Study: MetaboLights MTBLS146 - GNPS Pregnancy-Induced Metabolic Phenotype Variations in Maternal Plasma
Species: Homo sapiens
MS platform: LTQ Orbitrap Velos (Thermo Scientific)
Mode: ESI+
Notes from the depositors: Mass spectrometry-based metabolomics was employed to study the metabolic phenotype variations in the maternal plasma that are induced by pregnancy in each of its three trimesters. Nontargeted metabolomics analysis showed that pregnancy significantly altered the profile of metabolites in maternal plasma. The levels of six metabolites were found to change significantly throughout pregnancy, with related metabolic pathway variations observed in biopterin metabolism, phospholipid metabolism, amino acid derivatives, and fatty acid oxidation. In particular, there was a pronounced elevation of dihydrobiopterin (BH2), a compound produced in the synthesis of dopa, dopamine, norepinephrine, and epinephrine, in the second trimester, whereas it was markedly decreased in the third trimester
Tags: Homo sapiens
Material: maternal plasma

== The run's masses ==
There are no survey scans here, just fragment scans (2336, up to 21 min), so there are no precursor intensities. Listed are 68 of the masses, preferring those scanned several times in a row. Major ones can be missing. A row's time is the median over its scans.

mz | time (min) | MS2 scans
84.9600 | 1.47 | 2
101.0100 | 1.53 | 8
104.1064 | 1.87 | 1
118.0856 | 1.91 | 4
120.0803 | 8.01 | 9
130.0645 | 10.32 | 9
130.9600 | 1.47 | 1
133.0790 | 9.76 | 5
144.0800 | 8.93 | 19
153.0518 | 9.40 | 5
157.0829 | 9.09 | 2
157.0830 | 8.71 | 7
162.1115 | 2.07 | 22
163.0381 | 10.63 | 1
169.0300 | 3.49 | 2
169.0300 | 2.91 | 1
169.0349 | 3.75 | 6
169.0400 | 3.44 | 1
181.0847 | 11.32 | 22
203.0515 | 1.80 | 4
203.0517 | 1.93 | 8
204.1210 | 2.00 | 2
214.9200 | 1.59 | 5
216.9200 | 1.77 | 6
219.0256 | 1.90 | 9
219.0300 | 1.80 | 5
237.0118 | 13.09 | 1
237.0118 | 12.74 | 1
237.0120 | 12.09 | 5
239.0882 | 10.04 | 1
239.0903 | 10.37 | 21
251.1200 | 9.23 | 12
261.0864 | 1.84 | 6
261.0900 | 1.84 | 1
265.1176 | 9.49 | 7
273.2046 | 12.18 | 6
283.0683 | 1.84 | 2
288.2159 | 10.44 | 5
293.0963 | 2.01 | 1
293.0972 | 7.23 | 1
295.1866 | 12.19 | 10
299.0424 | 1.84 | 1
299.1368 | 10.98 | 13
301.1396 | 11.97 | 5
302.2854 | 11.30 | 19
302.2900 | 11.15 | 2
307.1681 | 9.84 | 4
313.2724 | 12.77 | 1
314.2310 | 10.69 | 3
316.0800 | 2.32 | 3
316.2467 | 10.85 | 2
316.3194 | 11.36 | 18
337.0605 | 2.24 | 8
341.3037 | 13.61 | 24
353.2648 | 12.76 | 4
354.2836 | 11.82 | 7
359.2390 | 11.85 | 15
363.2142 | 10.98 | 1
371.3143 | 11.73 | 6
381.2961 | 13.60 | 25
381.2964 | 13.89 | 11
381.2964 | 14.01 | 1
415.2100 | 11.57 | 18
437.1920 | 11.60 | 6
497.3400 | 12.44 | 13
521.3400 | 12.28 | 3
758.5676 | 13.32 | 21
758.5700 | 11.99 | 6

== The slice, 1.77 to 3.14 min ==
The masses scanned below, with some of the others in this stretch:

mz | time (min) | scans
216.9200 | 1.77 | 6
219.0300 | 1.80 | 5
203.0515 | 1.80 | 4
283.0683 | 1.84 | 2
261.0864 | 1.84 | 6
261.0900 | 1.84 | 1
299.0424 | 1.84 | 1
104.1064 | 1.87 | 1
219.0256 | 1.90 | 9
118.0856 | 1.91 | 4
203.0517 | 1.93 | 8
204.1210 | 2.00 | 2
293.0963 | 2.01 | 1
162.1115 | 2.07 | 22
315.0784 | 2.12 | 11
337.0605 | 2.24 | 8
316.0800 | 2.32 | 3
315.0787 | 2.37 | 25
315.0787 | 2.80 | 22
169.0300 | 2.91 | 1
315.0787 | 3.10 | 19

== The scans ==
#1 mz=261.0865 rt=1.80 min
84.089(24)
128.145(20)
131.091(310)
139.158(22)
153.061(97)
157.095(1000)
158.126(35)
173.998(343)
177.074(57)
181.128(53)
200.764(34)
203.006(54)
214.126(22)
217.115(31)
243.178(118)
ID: Likely 4-(2-Hydroxyethyl)-1-piperazineethanesulfonic acid, O=S(=O)(O)CCN1CCN(CCO)CC1 (C8H18N2O4S, [M+Na]+). Estimated probability 0.88. Class: Diazinanes. This scan alone may not settle the call.
Chance of each structure for C8H18N2O4S [M+Na]+:
0.88 4-(2-Hydroxyethyl)-1-piperazineethanesulfonic acid, O=S(=O)(O)CCN1CCN(CCO)CC1
0.12 not listed
Assigned peaks:
157.095 C5H14N2NaO2+

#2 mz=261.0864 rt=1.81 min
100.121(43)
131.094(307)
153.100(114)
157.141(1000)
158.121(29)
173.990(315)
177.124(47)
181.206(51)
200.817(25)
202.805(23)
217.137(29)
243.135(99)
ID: Ion formula C8H18N2NaO4S+; adduct and structure open. This scan alone may not settle the call. Much of the strong signal is not assigned to this ion.

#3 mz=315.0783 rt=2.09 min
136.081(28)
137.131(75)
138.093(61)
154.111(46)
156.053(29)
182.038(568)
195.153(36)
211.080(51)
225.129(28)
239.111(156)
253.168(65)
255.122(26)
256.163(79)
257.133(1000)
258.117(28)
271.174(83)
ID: Tentative composition C10H16N2NaO8+. This scan alone may not settle the call. Much of the strong signal is not assigned to this ion.

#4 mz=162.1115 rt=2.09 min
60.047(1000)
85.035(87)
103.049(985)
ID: Tentative composition C7H16NO3+. This scan alone may not settle the call. Much of the strong signal is not assigned to this ion.

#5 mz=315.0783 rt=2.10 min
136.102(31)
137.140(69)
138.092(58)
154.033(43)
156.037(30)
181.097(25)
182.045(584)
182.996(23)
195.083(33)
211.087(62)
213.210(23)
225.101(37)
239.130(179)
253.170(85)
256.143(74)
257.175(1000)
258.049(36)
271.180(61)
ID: Tentative composition C10H16N2NaO8+. This scan alone may not settle the call. Much of the strong signal is not assigned to this ion.

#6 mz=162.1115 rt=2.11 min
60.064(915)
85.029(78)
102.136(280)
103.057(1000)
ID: Tentative composition C7H16NO3+. This scan alone may not settle the call. Much of the strong signal is not assigned to this ion.

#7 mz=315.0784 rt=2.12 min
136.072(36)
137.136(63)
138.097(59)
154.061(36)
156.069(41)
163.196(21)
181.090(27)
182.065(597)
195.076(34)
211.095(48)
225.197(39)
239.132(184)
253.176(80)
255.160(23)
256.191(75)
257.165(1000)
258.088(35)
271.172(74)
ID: Tentative composition C10H16N2NaO8+. This scan alone may not settle the call. Much of the strong signal is not assigned to this ion.

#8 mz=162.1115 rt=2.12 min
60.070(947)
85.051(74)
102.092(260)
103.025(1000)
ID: Ion formula C7H16NO3+; adduct and structure open. This scan alone may not settle the call.

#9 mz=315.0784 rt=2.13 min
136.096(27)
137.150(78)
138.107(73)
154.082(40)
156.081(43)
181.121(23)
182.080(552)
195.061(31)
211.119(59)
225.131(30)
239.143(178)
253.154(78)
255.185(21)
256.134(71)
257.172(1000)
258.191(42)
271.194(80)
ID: Tentative composition C10H16N2NaO8+. This scan alone may not settle the call. Much of the strong signal is not assigned to this ion.

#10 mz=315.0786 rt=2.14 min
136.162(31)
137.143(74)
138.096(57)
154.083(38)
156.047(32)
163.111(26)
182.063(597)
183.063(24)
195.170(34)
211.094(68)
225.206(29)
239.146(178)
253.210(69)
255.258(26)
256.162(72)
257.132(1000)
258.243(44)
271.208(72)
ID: Tentative composition C10H16N2NaO8+. This scan alone may not settle the call. Much of the strong signal is not assigned to this ion.

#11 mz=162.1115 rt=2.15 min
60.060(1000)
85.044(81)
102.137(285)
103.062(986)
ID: Tentative composition C7H16NO3+. This scan alone may not settle the call. Much of the strong signal is not assigned to this ion.

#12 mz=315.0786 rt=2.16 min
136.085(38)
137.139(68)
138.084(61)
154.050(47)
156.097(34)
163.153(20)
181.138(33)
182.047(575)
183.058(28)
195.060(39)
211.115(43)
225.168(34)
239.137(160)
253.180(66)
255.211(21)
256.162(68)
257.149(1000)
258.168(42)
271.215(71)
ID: Tentative composition C10H16N2NaO8+. This scan alone may not settle the call. Much of the strong signal is not assigned to this ion.

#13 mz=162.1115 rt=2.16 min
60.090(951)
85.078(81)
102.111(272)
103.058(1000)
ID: Tentative composition C7H16NO3+. This scan alone may not settle the call. Much of the strong signal is not assigned to this ion.

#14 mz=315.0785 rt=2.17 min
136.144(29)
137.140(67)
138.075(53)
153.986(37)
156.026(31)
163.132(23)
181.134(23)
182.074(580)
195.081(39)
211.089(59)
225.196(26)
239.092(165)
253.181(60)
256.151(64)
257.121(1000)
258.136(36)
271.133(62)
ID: Tentative composition C10H16N2NaO8+. This scan alone may not settle the call. Much of the strong signal is not assigned to this ion.

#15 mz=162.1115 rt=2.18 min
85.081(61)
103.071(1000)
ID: Tentative composition C7H16NO3+. This scan alone may not settle the call. Much of the strong signal is not assigned to this ion.

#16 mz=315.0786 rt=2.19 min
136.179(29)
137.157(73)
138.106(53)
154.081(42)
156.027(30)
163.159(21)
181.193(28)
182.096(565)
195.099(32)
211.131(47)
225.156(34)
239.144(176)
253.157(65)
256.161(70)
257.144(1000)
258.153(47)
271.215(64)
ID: Tentative composition C10H16N2NaO8+. This scan alone may not settle the call. Much of the strong signal is not assigned to this ion.

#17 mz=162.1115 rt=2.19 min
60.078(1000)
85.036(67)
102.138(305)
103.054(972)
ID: Ion formula C7H16NO3+; adduct and structure open. This scan alone may not settle the call. Much of the strong signal is not assigned to this ion.

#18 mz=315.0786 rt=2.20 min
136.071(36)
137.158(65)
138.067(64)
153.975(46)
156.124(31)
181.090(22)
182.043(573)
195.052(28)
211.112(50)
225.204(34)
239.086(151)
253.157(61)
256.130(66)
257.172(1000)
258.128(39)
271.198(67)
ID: Tentative composition C10H16N2NaO8+. This scan alone may not settle the call. Much of the strong signal is not assigned to this ion.

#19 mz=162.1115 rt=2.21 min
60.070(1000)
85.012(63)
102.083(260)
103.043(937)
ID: Tentative composition C7H16NO3+. This scan alone may not settle the call. Much of the strong signal is not assigned to this ion.

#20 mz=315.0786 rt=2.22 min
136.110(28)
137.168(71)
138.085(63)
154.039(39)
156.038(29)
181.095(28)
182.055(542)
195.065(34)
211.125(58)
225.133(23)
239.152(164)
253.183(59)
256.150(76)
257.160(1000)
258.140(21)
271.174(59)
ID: Tentative composition C10H16N2NaO8+. This scan alone may not settle the call. Much of the strong signal is not assigned to this ion.

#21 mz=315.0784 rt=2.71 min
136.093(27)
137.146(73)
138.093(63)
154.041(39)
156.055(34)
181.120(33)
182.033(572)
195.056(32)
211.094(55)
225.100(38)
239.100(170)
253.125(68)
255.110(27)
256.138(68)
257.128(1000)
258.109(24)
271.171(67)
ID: Tentative composition C10H16N2NaO8+. This scan alone may not settle the call. Much of the strong signal is not assigned to this ion.

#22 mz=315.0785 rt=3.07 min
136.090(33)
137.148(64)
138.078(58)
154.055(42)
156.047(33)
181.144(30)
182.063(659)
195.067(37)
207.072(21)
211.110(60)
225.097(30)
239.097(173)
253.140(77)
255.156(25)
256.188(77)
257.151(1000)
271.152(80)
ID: Tentative composition C10H16N2NaO8+. This scan alone may not settle the call. Much of the strong signal is not assigned to this ion.

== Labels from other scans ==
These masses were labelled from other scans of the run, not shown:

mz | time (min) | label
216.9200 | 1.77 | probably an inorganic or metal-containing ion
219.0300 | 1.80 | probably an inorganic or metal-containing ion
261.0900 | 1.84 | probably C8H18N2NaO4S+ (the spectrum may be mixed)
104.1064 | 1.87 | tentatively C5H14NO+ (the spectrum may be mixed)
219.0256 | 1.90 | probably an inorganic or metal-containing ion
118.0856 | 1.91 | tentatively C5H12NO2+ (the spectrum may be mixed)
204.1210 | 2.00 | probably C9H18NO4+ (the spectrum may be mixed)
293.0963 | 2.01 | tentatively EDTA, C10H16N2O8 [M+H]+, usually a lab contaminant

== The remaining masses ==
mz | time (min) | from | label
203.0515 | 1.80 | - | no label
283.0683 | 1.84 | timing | probably [M+2Na-H]+ of the molecule that gives 261.0864 (C8H18N2O4S), usually a lab contaminant
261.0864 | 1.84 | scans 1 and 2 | likely 4-(2-Hydroxyethyl)-1-piperazineethanesulfonic acid, C8H18N2O4S [M+Na]+, usually a lab contaminant
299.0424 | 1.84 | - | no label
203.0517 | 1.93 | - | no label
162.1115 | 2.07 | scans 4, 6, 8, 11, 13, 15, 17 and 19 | tentatively C7H16NO3+ (the spectrum may be mixed)
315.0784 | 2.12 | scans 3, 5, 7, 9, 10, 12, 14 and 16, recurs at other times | tentatively C10H16N2NaO8+ (the spectrum may be mixed) (perhaps background, or a peak's tail)
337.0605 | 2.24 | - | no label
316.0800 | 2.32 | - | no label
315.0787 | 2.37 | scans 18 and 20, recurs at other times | tentatively C10H16N2NaO8+ (the spectrum may be mixed) (perhaps background, or a peak's tail)
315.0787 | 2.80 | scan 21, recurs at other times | tentatively C10H16N2NaO8+ (the spectrum may be mixed) (perhaps background, or a peak's tail)
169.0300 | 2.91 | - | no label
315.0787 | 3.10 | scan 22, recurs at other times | tentatively C10H16N2NaO8+ (the spectrum may be mixed) (perhaps background, or a peak's tail)

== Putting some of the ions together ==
- At 1.84 min, 2 masses probably come from one molecule, likely 4-(2-Hydroxyethyl)-1-piperazineethanesulfonic acid (C8H18N2O4S), usually a lab contaminant: 261.0864 [M+Na]+ and 283.0683 [M+2Na-H]+.